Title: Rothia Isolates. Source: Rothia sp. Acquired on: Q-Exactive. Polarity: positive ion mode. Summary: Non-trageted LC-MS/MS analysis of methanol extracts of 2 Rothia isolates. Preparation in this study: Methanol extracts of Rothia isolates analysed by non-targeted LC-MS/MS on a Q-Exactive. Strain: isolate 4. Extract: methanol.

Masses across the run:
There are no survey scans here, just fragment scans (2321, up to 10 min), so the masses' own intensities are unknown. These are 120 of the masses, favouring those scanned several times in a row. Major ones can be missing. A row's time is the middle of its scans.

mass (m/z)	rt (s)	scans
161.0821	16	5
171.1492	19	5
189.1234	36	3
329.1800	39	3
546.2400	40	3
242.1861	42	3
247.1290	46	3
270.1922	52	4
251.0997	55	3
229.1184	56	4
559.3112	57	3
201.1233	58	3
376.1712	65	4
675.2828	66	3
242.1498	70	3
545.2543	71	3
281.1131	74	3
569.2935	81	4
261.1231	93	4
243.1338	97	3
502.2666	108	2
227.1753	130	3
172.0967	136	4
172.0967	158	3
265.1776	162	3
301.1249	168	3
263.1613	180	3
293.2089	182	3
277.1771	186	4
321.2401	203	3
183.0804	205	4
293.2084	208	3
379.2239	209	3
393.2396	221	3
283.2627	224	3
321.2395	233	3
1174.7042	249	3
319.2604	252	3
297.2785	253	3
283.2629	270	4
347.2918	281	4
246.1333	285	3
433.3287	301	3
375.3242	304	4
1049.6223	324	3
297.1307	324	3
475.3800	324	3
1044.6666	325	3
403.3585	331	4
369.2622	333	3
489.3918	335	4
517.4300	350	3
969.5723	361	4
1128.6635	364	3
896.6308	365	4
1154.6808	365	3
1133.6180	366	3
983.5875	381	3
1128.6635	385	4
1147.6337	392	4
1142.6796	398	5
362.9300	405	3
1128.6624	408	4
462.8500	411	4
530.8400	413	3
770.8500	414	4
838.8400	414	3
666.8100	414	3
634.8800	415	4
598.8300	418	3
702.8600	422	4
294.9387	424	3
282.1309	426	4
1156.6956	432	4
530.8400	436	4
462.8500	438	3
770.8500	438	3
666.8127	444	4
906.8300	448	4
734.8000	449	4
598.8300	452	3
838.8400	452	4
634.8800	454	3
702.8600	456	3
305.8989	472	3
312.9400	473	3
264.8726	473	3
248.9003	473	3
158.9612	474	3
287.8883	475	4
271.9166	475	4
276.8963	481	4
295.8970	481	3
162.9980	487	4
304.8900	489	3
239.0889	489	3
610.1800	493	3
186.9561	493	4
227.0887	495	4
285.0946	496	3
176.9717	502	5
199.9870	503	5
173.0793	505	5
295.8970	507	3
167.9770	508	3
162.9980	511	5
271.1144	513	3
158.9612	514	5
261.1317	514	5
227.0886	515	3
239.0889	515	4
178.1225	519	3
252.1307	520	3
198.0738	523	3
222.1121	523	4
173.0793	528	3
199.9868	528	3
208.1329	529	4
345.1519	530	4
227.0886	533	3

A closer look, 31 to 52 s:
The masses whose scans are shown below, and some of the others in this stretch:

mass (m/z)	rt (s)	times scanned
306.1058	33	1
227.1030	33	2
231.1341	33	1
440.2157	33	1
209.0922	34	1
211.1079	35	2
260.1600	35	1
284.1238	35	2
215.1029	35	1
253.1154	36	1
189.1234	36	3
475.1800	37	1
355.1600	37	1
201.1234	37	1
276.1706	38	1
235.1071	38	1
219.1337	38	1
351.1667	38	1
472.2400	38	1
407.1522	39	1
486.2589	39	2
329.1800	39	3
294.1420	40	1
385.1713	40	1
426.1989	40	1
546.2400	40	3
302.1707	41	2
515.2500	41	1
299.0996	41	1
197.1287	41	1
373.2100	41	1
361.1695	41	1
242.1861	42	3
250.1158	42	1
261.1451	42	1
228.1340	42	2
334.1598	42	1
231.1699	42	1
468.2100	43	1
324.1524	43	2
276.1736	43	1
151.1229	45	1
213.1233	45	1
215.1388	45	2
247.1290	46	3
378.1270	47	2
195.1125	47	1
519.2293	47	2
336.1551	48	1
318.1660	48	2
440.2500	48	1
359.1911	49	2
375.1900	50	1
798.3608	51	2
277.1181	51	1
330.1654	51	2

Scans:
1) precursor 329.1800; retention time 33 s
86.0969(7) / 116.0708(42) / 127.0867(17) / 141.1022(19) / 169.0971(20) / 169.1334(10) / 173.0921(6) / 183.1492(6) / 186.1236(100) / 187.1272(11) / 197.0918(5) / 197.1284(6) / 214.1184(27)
[M+H]+ of C14H24N4O5; a weak lead is Asn-Val-Pro, CC(C)C(NC(=O)C(N)CC(N)=O)C(=O)N1CCCC1C(=O)O or something close to it. Likely class: Carboxylic acids and derivatives.
Peak assignments: m/z 214.1184 C9H16N3O3+; m/z 197.1284 C10H17N2O2+; m/z 197.0918 C9H13N2O3+; m/z 186.1236 C8H16N3O2+; m/z 183.1492 C10H19N2O+; m/z 173.0921 C7H13N2O3+; m/z 169.1334 C9H17N2O+; m/z 169.0971 C8H13N2O2+; m/z 141.1022 C7H13N2O+; m/z 127.0867 C6H11N2O+; m/z 116.0708 C5H10NO2+; m/z 86.0969 C5H12N+

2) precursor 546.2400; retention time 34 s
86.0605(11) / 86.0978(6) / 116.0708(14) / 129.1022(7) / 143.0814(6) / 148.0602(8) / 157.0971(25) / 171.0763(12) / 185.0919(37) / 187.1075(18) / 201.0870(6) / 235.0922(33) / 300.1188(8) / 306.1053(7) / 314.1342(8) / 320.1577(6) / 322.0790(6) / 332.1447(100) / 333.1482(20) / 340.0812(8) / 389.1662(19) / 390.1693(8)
Ion C22H36N5O11+, likely [M+H]+ of C22H35N5O11; structure open. Likely class: Polypeptides.
Ranked candidates for C22H35N5O11 [M+H]+: CC(C)C(NC(=O)C(N)CC(=O)O)C(=O)N1CCCC1C(=O)NC(CO)C(=O)NC(CCC(=O)O)C(=O)O (in silico), p=0.22; none of these, p=0.78
Peak assignments: m/z 389.1662 C15H25N4O8+; m/z 332.1447 C13H22N3O7+; m/z 314.1342 C13H20N3O6+; m/z 306.1053 C9H16N5O7+; m/z 300.1188 C12H18N3O6+; m/z 235.0922 C8H15N2O6+; m/z 201.0870 C8H13N2O4+; m/z 187.1075 C8H15N2O3+; m/z 185.0919 C8H13N2O3+; m/z 171.0763 C7H11N2O3+; m/z 157.0971 C7H13N2O2+; m/z 148.0602 C5H10NO4+; m/z 143.0814 C6H11N2O2+; m/z 129.1022 C6H13N2O+; m/z 116.0708 C5H10NO2+; m/z 86.0605 C4H8NO+

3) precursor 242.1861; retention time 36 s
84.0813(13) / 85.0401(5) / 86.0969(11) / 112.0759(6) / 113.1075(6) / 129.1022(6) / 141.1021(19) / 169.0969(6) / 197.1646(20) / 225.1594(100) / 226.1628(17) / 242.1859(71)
Ion C12H24N3O2+, likely [M+H]+ of C12H23N3O2; structure open.
Ranked candidates for C12H23N3O2 [M+H]+: 3-(4-aminobutyl)-6-(2-methylpropyl)piperazine-2,5-dione, CC(C)CC1NC(=O)C(CCCCN)NC1=O, p=0.40; 3-(4-aminobutyl)-6-[(2S)-butan-2-yl]piperazine-2,5-dione, CCC(C)C1NC(=O)C(CCCCN)NC1=O (in silico), p=0.10; none of these, p=0.50
Peak assignments: m/z 242.1859 precursor; m/z 225.1594 C12H21N2O2+; m/z 197.1646 C11H21N2O+; m/z 169.0969 C8H13N2O2+; m/z 141.1021 C7H13N2O+; m/z 129.1022 C6H13N2O+; m/z 113.1075 C6H13N2+; m/z 112.0759 C6H10NO+; m/z 86.0969 C5H12N+; m/z 85.0401 C3H5N2O+; m/z 84.0813 C5H10N+

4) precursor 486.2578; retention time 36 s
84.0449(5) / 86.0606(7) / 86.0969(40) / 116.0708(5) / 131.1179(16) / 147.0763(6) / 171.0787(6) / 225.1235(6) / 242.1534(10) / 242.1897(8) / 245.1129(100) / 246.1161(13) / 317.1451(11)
Low-mass fragments fit 147.0763 C5H11N2O3+, 131.1179 C6H15N2O+, 86.0969 C5H12N+, 86.0606 C4H8NO+. Possible markers: 86.0969 (leucine or isoleucine immonium).

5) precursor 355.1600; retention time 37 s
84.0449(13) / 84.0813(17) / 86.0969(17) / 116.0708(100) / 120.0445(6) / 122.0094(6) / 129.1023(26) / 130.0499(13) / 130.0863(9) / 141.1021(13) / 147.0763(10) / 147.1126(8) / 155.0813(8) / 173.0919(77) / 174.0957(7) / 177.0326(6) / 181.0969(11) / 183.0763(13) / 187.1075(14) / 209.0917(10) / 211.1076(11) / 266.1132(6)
Low-mass fragments fit 173.0919 C7H13N2O3+, 155.0813 C7H11N2O2+, 147.1126 C6H15N2O2+, 147.0763 C5H11N2O3+, 141.1021 C7H13N2O+, 130.0863 C6H12NO2+, 130.0499 C5H8NO3+, 129.1023 C6H13N2O+, 116.0708 C5H10NO2+, 86.0969 C5H12N+, 84.0813 C5H10N+, 84.0449 C4H6NO+. Possible markers: 86.0969 (leucine or isoleucine immonium), 84.0813 (lysine or pipecolate immonium). Tentative formulas, best first: C15H23N4O6+ 0.28.

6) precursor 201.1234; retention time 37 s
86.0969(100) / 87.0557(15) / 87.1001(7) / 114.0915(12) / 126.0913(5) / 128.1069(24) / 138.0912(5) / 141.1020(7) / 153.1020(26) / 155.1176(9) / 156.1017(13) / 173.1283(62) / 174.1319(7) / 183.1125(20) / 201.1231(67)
Composition C9H17N2O3+; not identified further. Likely class: Carboxylic acids and derivatives.
Peak assignments: m/z 201.1231 precursor; m/z 183.1125 C9H15N2O2+; m/z 173.1283 C8H17N2O2+; m/z 156.1017 C8H14NO2+; m/z 155.1176 C8H15N2O+; m/z 153.1020 C8H13N2O+; m/z 141.1020 C7H13N2O+; m/z 138.0912 C8H12NO+; m/z 128.1069 C7H14NO+; m/z 126.0913 C7H12NO+; m/z 114.0915 C6H12NO+; m/z 87.0557 C3H7N2O+; m/z 86.0969 C5H12N+

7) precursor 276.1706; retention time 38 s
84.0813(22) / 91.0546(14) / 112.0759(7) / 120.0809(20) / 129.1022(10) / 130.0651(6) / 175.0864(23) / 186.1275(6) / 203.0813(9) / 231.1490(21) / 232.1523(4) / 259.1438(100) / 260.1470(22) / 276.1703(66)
Composition C15H22N3O2+; not identified further. Likely class: Carboxylic acids and derivatives.
Ranked candidates for C15H21N3O2 [M+H]+: 3-(4-aminobutyl)-6-benzylpiperazine-2,5-dione, NCCCCC1NC(=O)C(Cc2ccccc2)NC1=O, p=0.41; none of these, p=0.59
Peak assignments: m/z 276.1703 precursor; m/z 259.1438 C15H19N2O2+; m/z 231.1490 C14H19N2O+; m/z 203.0813 C11H11N2O2+; m/z 186.1275 C13H16N+; m/z 175.0864 C10H11N2O+; m/z 130.0651 C9H8N+; m/z 129.1022 C6H13N2O+; m/z 120.0809 C8H10N+; m/z 112.0759 C6H10NO+; m/z 91.0546 C7H7+; m/z 84.0813 C5H10N+

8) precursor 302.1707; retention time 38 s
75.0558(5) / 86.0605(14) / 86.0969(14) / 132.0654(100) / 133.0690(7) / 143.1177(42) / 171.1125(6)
Ion C13H24N3O5+, likely [M+H]+ of C13H23N3O5; structure open. Likely class: Carboxylic acids and derivatives.
Ranked candidates for C13H23N3O5 [M+H]+: CC(C)CC(NC(=O)CN)C(=O)N1CC(O)CC1C(=O)O, p=0.27; CCC(C)C(NC(=O)CN)C(=O)N1CC(O)CC1C(=O)O (in silico), p=0.06; none of these, p=0.67
Peak assignments: m/z 171.1125 C8H15N2O2+; m/z 143.1177 C7H15N2O+; m/z 132.0654 C5H10NO3+; m/z 86.0969 C5H12N+; m/z 86.0605 C4H8NO+; m/z 75.0558 C2H7N2O+

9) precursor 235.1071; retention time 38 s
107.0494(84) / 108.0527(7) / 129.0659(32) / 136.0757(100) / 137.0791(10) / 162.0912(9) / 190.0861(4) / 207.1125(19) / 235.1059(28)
[M+H]+ of C12H14N2O3; a weak lead is cyclo(L-Tyr-Ala), CC1NC(=O)C(Cc2ccc(O)cc2)NC1=O or something close to it. Likely class: Carboxylic acids and derivatives.
Peak assignments: m/z 235.1059 precursor; m/z 207.1125 C11H15N2O2+; m/z 190.0861 C11H12NO2+; m/z 162.0912 C10H12NO+; m/z 136.0757 C8H10NO+; m/z 129.0659 C5H9N2O2+; m/z 107.0494 C7H7O+

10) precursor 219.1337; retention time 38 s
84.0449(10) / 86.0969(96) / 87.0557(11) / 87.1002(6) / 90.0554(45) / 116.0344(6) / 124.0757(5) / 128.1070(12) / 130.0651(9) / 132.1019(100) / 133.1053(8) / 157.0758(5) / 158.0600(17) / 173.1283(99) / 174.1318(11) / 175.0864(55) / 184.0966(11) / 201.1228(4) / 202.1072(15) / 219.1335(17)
Ion C9H19N2O4+, likely [M+H]+ of C9H18N2O4; structure open. Likely class: Carboxylic acids and derivatives.
Peak assignments: m/z 219.1335 precursor; m/z 202.1072 C9H16NO4+; m/z 201.1228 C9H17N2O3+; m/z 184.0966 C9H14NO3+; m/z 173.1283 C8H17N2O2+; m/z 132.1019 C6H14NO2+; m/z 130.0651 C9H8N+; m/z 128.1070 C7H14NO+; m/z 124.0757 C7H10NO+; m/z 116.0344 C4H6NO3+; m/z 90.0554 C3H8NO2+; m/z 87.0557 C3H7N2O+; m/z 86.0969 C5H12N+; m/z 84.0449 C4H6NO+

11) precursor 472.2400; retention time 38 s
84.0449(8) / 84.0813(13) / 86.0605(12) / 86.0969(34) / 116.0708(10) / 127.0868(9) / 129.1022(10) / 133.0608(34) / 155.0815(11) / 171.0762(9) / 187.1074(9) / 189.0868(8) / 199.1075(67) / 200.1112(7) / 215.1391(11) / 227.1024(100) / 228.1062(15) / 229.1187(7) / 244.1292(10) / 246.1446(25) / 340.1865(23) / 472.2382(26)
Best ion formula, uncertain: C20H34N5O8+. This scan alone may not settle the call.
Peak assignments: m/z 472.2382 precursor; m/z 340.1865 C16H26N3O5+; m/z 246.1446 C10H20N3O4+; m/z 244.1292 C10H18N3O4+; m/z 229.1187 C10H17N2O4+; m/z 227.1024 C10H15N2O4+; m/z 215.1391 C10H19N2O3+; m/z 199.1075 C9H15N2O3+; m/z 189.0868 C7H13N2O4+; m/z 187.1074 C8H15N2O3+; m/z 171.0762 C7H11N2O3+; m/z 155.0815 C7H11N2O2+; m/z 133.0608 C4H9N2O3+; m/z 129.1022 C6H13N2O+; m/z 127.0868 C6H11N2O+; m/z 116.0708 C5H10NO2+; m/z 86.0969 C5H12N+; m/z 86.0605 C4H8NO+; m/z 84.0813 C5H10N+; m/z 84.0449 C4H6NO+

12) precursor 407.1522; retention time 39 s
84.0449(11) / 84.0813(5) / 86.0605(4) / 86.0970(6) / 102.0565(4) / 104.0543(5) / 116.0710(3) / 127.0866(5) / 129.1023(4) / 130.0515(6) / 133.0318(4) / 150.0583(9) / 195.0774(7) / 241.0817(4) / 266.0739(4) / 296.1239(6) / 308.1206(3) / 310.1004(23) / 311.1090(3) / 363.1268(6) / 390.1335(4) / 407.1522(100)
Ion C16H24N4NaO7+, likely [M+Na]+ of C16H24N4O7; structure open. Another ion of the same compound would help confirm this.
Peak assignments: m/z 407.1522 precursor; m/z 363.1268 C14H20N4NaO6+; m/z 310.1004 C11H17N3NaO6+; m/z 308.1206 C12H19N3NaO5+; m/z 296.1239 C13H18N3O5+; m/z 266.0739 C9H13N3NaO5+; m/z 241.0817 C10H13N2O5+; m/z 129.1023 C6H13N2O+; m/z 127.0866 C6H11N2O+; m/z 116.0710 C5H10NO2+; m/z 86.0970 C5H12N+; m/z 86.0605 C4H8NO+; m/z 84.0813 C5H10N+; m/z 84.0449 C4H6NO+

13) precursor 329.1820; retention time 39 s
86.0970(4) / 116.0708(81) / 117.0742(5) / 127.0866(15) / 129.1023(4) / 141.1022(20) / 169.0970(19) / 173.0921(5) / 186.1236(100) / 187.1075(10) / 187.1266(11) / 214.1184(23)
Best ion formula, uncertain: C14H25N4O5+.
Peak assignments: m/z 214.1184 C9H16N3O3+; m/z 187.1075 C8H15N2O3+; m/z 186.1236 C8H16N3O2+; m/z 173.0921 C7H13N2O3+; m/z 169.0970 C8H13N2O2+; m/z 141.1022 C7H13N2O+; m/z 129.1023 C6H13N2O+; m/z 127.0866 C6H11N2O+; m/z 116.0708 C5H10NO2+; m/z 86.0970 C5H12N+

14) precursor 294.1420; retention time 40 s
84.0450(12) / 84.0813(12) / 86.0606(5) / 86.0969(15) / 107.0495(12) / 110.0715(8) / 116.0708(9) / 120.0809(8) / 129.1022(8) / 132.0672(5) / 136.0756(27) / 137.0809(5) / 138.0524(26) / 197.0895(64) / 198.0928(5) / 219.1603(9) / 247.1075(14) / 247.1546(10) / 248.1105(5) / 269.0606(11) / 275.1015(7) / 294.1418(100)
Low-mass fragments fit 136.0756 C8H10NO+, 129.1022 C6H13N2O+, 120.0809 C8H10N+, 116.0708 C5H10NO2+, 110.0715 C5H8N3+, 107.0495 C7H7O+, 86.0969 C5H12N+, 86.0606 C4H8NO+, 84.0813 C5H10N+, 84.0450 C4H6NO+. Possible markers: 136.0756 (tyrosine immonium), 86.0969 (leucine or isoleucine immonium), 84.0813 (lysine or pipecolate immonium).

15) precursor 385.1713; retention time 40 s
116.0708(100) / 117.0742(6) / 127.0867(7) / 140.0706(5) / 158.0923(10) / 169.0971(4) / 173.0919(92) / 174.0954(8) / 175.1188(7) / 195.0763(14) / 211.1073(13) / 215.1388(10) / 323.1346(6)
Appears at about the same time as scan 12, and together they fit one molecule, C16H24N4O7, as [M+Na]+ there and [M+H]+ here. The ion is then C16H25N4O7+.
Ranked candidates for C16H24N4O7 [M+H]+: CC(O)C(NC(=O)C1CCC(=O)N1)C(=O)NCC(=O)N1CCCC1C(=O)O (in silico), p=0.11; none of these, p=0.89
Peak assignments: m/z 323.1346 C14H19N4O5+; m/z 215.1388 C10H19N2O3+; m/z 211.1073 C10H15N2O3+; m/z 195.0763 C9H11N2O3+; m/z 175.1188 C6H15N4O2+; m/z 173.0919 C7H13N2O3+; m/z 169.0971 C8H13N2O2+; m/z 158.0923 C6H12N3O2+; m/z 140.0706 C7H10NO2+; m/z 127.0867 C6H11N2O+; m/z 116.0708 C5H10NO2+

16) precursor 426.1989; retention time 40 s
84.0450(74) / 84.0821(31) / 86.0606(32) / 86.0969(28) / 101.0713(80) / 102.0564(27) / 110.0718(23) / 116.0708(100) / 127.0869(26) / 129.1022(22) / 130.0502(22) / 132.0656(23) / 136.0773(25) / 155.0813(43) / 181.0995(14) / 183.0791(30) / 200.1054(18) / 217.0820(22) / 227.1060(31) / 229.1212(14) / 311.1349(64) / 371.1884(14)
Best ion formula, uncertain: C18H28N5O7+. Another ion of the same compound would help confirm this.
Peak assignments: m/z 311.1349 C13H19N4O5+; m/z 229.1212 C13H15N3O+•; m/z 227.1060 C15H15O2+; m/z 217.0820 C8H13N2O5+; m/z 200.1054 C11H12N4+•; m/z 183.0791 C11H9N3+•; m/z 155.0813 C7H11N2O2+; m/z 132.0656 C5H10NO3+; m/z 130.0502 C5H8NO3+; m/z 129.1022 C6H13N2O+; m/z 127.0869 C6H11N2O+; m/z 116.0708 C5H10NO2+; m/z 110.0718 C5H8N3+; m/z 101.0713 C4H9N2O+; m/z 86.0969 C5H12N+; m/z 86.0606 C4H8NO+; m/z 84.0450 C4H6NO+

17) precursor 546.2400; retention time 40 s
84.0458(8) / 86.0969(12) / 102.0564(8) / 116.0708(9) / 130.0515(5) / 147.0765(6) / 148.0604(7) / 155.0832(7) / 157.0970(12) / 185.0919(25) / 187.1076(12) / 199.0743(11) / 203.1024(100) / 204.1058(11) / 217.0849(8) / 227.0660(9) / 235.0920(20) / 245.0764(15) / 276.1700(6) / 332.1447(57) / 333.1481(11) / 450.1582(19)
Ion C22H36N5O11+, likely [M+H]+ of C22H35N5O11; structure open. Likely class: Polypeptides.
Peak assignments: m/z 450.1582 C16H26N4O11+•; m/z 332.1447 C13H22N3O7+; m/z 276.1700 C15H22N3O2+; m/z 245.0764 C9H13N2O6+; m/z 235.0920 C8H15N2O6+; m/z 227.0660 C9H11N2O5+; m/z 203.1024 C8H15N2O4+; m/z 199.0743 C11H9N3O+•; m/z 187.1076 C8H15N2O3+; m/z 185.0919 C8H13N2O3+; m/z 157.0970 C7H13N2O2+; m/z 148.0604 C5H10NO4+; m/z 147.0765 C5H11N2O3+; m/z 116.0708 C5H10NO2+; m/z 86.0969 C5H12N+

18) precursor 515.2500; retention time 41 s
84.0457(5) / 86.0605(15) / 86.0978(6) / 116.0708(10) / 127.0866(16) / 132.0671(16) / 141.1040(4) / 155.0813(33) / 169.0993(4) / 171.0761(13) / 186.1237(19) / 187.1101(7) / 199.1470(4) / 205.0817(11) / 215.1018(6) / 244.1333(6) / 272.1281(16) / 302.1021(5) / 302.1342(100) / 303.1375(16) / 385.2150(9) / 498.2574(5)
Low-mass fragments fit 171.0761 C7H11N2O3+, 155.0813 C7H11N2O2+, 127.0866 C6H11N2O+, 116.0708 C5H10NO2+, 86.0605 C4H8NO+. Tentative formulas, best first: C26H35N4O7+ 0.10.

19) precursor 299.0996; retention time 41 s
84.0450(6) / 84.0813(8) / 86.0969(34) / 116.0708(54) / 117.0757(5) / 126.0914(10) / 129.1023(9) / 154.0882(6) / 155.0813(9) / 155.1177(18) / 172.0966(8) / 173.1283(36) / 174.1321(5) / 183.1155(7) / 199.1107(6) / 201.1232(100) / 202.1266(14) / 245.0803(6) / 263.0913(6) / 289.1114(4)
Ion C11H20KN2O5+, likely [M+K]+ of C11H20N2O5; structure open. Likely class: Carboxylic acids and derivatives. Another ion of the same compound would help confirm this.
Peak assignments: m/z 201.1232 C9H17N2O3+; m/z 183.1155 C9H20KO+; m/z 173.1283 C8H17N2O2+; m/z 172.0966 C8H14NO3+; m/z 155.1177 C8H15N2O+; m/z 155.0813 C7H11N2O2+; m/z 129.1023 C6H13N2O+; m/z 126.0914 C7H12NO+; m/z 116.0708 C5H10NO2+; m/z 86.0969 C5H12N+; m/z 84.0813 C5H10N+; m/z 84.0450 C4H6NO+

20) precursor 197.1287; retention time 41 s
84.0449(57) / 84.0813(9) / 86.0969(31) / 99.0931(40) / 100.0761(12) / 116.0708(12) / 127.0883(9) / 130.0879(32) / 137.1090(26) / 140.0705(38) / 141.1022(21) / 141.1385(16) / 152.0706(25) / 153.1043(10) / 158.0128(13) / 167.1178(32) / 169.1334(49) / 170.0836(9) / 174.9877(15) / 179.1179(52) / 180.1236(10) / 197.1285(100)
Composition C10H17N2O2+; not identified further.
Peak assignments: m/z 197.1285 precursor; m/z 179.1179 C10H15N2O+; m/z 169.1334 C9H17N2O+; m/z 167.1178 C9H15N2O+; m/z 152.0706 C8H10NO2+; m/z 141.1385 C8H17N2+; m/z 141.1022 C7H13N2O+; m/z 140.0705 C7H10NO2+; m/z 116.0708 C5H10NO2+; m/z 100.0761 C5H10NO+; m/z 86.0969 C5H12N+; m/z 84.0813 C5H10N+; m/z 84.0449 C4H6NO+

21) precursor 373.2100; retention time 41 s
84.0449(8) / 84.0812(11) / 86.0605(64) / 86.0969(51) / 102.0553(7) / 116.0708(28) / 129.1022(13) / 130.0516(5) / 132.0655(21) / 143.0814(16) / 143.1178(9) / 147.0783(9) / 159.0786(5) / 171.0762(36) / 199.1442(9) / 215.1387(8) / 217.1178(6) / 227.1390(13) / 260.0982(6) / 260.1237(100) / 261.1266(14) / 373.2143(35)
Low-mass fragments fit 171.0762 C7H11N2O3+, 143.1178 C7H15N2O+, 143.0814 C6H11N2O2+, 132.0655 C5H10NO3+, 129.1022 C6H13N2O+, 116.0708 C5H10NO2+, 102.0553 C4H8NO2+, 86.0969 C5H12N+, 86.0605 C4H8NO+, 84.0812 C5H10N+, 84.0449 C4H6NO+. Possible markers: 86.0969 (leucine or isoleucine immonium).

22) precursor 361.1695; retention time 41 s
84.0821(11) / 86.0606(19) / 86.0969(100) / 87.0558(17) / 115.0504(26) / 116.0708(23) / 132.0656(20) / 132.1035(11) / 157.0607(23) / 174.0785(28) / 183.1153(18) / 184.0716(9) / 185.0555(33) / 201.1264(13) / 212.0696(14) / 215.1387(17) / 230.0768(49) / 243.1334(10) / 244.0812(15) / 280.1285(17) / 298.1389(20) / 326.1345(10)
Ion C14H25N4O7+, likely [M+H]+ of C14H24N4O7; structure open.
Peak assignments: m/z 326.1345 C14H20N3O6+; m/z 298.1389 C13H20N3O5+; m/z 280.1285 C13H18N3O4+; m/z 244.0812 C10H14NO6+; m/z 243.1334 C11H19N2O4+; m/z 230.0768 C8H12N3O5+; m/z 215.1387 C10H19N2O3+; m/z 212.0696 C11H8N4O+•; m/z 201.1264 C12H15N3+•; m/z 185.0555 C7H9N2O4+; m/z 184.0716 C7H10N3O3+; m/z 174.0785 C10H10N2O+•; m/z 157.0607 C6H9N2O3+; m/z 132.0656 C5H10NO3+; m/z 116.0708 C5H10NO2+; m/z 115.0504 C4H7N2O2+; m/z 87.0558 C3H7N2O+; m/z 86.0969 C5H12N+; m/z 86.0606 C4H8NO+

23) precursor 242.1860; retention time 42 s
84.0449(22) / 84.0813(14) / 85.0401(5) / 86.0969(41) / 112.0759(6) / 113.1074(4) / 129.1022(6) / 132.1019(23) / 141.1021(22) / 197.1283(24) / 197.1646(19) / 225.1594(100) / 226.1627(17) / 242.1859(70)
Ion C12H24N3O2+, likely [M+H]+ of C12H23N3O2; structure open.
Ranked candidates for C12H23N3O2 [M+H]+: 3-(4-aminobutyl)-6-(2-methylpropyl)piperazine-2,5-dione, CC(C)CC1NC(=O)C(CCCCN)NC1=O, p=0.40; 3-(4-aminobutyl)-6-[(2S)-butan-2-yl]piperazine-2,5-dione, CCC(C)C1NC(=O)C(CCCCN)NC1=O (in silico), p=0.10; none of these, p=0.50
Peak assignments: m/z 242.1859 precursor; m/z 225.1594 C12H21N2O2+; m/z 197.1646 C11H21N2O+; m/z 197.1283 C10H17N2O2+; m/z 141.1021 C7H13N2O+; m/z 132.1019 C6H14NO2+; m/z 129.1022 C6H13N2O+; m/z 113.1074 C6H13N2+; m/z 112.0759 C6H10NO+; m/z 86.0969 C5H12N+; m/z 85.0401 C3H5N2O+; m/z 84.0813 C5H10N+; m/z 84.0449 C4H6NO+

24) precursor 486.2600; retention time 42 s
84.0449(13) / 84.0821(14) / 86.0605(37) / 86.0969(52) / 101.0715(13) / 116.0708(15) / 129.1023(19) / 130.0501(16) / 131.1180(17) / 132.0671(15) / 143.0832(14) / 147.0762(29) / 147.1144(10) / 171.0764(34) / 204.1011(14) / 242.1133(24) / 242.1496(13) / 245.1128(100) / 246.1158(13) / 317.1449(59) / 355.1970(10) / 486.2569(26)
Low-mass fragments fit 171.0764 C7H11N2O3+, 147.0762 C5H11N2O3+, 131.1180 C6H15N2O+, 130.0501 C5H8NO3+, 129.1023 C6H13N2O+, 116.0708 C5H10NO2+, 101.0715 C4H9N2O+, 86.0969 C5H12N+, 86.0605 C4H8NO+, 84.0449 C4H6NO+. Possible markers: 86.0969 (leucine or isoleucine immonium).

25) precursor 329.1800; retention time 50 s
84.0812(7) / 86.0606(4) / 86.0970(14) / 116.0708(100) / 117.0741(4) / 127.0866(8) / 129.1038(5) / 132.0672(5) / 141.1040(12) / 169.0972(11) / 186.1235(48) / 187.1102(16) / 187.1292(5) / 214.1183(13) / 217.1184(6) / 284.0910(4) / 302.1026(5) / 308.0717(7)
Best ion formula, uncertain: C14H25N4O5+.
Peak assignments: m/z 217.1184 C9H17N2O4+; m/z 214.1183 C9H16N3O3+; m/z 187.1102 C11H13N3+•; m/z 186.1235 C8H16N3O2+; m/z 169.0972 C8H13N2O2+; m/z 127.0866 C6H11N2O+; m/z 116.0708 C5H10NO2+; m/z 86.0970 C5H12N+; m/z 86.0606 C4H8NO+; m/z 84.0812 C5H10N+

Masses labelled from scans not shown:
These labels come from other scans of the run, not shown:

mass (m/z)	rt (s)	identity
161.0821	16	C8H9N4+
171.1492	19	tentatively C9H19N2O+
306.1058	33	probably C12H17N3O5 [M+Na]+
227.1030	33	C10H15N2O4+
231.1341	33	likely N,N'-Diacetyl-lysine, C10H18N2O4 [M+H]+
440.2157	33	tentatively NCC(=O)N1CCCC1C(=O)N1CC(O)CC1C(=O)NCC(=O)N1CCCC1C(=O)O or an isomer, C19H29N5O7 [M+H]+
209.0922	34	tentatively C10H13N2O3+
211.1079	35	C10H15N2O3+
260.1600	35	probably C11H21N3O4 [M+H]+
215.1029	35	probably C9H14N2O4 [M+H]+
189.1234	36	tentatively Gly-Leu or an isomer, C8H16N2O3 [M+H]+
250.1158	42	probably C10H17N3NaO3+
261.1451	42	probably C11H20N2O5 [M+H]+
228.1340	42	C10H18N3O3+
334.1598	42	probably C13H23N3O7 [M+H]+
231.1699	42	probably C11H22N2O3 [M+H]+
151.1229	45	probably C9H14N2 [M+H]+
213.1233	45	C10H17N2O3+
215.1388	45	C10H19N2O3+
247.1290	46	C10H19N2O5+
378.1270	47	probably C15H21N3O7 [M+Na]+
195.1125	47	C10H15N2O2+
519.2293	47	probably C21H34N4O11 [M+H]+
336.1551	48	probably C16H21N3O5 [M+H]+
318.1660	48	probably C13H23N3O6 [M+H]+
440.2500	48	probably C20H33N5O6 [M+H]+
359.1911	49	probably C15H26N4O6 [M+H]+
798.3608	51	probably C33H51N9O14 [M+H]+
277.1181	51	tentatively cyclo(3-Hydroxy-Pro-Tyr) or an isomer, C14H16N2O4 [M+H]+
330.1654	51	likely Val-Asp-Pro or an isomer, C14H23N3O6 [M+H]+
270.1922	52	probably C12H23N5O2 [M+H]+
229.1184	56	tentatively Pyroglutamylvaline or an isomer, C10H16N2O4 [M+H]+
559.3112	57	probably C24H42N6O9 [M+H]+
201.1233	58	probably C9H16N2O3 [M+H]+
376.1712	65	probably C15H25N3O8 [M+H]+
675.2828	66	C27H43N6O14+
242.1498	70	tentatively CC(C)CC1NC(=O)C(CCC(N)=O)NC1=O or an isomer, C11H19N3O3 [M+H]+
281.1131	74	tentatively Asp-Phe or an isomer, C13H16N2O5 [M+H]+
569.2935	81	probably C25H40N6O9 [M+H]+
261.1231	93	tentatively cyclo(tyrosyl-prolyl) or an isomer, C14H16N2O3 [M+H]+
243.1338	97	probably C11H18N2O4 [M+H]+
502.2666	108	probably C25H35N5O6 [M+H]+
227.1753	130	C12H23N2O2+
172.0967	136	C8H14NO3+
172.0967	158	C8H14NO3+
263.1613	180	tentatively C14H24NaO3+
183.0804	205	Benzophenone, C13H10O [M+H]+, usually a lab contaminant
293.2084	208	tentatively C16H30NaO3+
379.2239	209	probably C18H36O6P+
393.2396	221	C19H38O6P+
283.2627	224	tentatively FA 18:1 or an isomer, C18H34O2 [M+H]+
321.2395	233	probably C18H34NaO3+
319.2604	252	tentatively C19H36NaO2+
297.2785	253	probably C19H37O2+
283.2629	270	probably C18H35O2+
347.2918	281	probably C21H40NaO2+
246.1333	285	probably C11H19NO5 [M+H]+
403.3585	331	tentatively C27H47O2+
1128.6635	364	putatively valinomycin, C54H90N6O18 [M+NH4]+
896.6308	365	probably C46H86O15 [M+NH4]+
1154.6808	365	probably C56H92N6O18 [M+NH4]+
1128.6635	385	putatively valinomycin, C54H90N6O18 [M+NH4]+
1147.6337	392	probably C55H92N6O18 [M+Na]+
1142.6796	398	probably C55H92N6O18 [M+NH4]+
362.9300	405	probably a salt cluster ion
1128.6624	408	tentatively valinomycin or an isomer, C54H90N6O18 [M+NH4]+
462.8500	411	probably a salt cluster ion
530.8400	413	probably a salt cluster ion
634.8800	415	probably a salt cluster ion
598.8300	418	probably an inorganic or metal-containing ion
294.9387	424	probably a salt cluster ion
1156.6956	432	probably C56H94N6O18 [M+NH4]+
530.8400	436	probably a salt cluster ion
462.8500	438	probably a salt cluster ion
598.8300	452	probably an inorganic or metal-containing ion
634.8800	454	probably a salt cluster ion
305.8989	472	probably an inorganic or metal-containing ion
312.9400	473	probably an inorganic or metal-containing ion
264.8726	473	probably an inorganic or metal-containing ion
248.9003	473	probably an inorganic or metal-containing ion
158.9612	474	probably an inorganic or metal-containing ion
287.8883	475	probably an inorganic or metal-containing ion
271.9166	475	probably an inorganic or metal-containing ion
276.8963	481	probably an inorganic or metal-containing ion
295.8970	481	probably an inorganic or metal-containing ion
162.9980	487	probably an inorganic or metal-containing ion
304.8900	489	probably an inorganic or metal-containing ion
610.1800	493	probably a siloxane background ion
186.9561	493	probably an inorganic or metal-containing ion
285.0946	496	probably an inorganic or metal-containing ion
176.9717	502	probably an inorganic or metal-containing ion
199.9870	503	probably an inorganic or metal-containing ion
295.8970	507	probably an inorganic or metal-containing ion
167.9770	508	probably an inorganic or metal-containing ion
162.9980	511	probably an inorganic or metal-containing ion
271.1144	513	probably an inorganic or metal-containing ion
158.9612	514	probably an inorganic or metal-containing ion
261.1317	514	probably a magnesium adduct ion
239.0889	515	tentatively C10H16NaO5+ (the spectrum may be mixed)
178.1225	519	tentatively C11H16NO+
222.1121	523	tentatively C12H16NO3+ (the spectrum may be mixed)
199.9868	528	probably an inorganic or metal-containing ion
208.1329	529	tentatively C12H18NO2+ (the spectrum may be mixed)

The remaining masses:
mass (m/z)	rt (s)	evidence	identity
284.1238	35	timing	probably [M+H]+ of the molecule that gives 306.1058 (C12H17N3O5)
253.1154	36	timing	probably [M+Na]+ of the molecule that gives 231.1341 (likely N,N'-Diacetyl-lysine)
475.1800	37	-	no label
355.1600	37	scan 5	no label
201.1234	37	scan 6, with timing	probably [M+H-H2O]+ of the molecule that gives 219.1337 (C9H18N2O4)
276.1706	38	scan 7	C15H22N3O2+
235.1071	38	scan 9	tentatively cyclo(L-Tyr-Ala) or an isomer, C12H14N2O3 [M+H]+
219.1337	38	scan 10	probably C9H18N2O4 [M+H]+
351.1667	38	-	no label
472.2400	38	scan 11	tentatively C20H34N5O8+
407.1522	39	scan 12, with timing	probably [M+Na]+ of the molecule that gives 385.1713 (C16H24N4O7)
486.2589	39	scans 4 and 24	no label
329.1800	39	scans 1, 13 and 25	tentatively Asn-Val-Pro or an isomer, C14H24N4O5 [M+H]+
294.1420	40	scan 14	no label
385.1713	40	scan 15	probably C16H24N4O7 [M+H]+
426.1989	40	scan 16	tentatively C18H28N5O7+
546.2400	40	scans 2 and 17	probably C22H35N5O11 [M+H]+
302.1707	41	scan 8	probably C13H23N3O5 [M+H]+
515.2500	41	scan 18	no label
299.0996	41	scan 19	probably C11H20N2O5 [M+K]+
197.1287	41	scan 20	C10H17N2O2+
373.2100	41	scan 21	no label
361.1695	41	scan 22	probably C14H24N4O7 [M+H]+
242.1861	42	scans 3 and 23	probably C12H23N3O2 [M+H]+
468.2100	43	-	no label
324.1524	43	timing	probably [M+Na]+ of the molecule that gives 302.1707 (C13H23N3O5)
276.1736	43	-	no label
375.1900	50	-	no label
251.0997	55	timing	probably [M+Na]+ of the molecule that gives 229.1184 (tentatively Pyroglutamylvaline or an isomer)
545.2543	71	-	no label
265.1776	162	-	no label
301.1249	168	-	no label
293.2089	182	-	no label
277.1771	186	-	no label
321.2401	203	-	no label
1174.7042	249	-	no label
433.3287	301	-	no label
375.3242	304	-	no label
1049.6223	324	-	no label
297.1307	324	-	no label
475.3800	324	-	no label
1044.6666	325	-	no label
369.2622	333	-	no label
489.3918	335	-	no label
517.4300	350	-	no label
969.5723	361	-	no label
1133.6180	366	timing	probably [M+Na]+ of the molecule that gives 1128.6635 (putatively valinomycin)
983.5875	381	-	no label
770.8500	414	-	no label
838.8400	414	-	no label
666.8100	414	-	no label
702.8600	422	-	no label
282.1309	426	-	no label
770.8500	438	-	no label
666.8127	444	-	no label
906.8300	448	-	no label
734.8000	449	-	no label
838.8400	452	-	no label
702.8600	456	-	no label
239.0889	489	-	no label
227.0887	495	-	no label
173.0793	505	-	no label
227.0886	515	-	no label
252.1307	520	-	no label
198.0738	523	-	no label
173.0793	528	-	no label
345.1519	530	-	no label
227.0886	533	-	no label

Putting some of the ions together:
- At 33 s, 2 masses probably come from one molecule, C12H17N3O5: 306.1058 [M+Na]+ and 284.1238 [M+H]+.
- At 33 s, 2 masses probably come from one molecule, likely N,N'-Diacetyl-lysine (C10H18N2O4): 231.1341 [M+H]+ and 253.1154 [M+Na]+.
- At 38 s, 2 masses probably come from one molecule, C9H18N2O4: 219.1337 [M+H]+ and 201.1234 [M+H-H2O]+.
- At 40 s, 2 masses probably come from one molecule, C16H24N4O7: 385.1713 [M+H]+ and 407.1522 [M+Na]+.
- At 41 s, 2 masses probably come from one molecule, C13H23N3O5: 302.1707 [M+H]+ and 324.1524 [M+Na]+.
- At 56 s, 2 masses probably come from one molecule, tentatively Pyroglutamylvaline or an isomer (C10H16N2O4): 229.1184 [M+H]+ and 251.0997 [M+Na]+.
- At 364 s, 2 masses probably come from one molecule, putatively valinomycin (C54H90N6O18): 1128.6635 [M+NH4]+ and 1133.6180 [M+Na]+.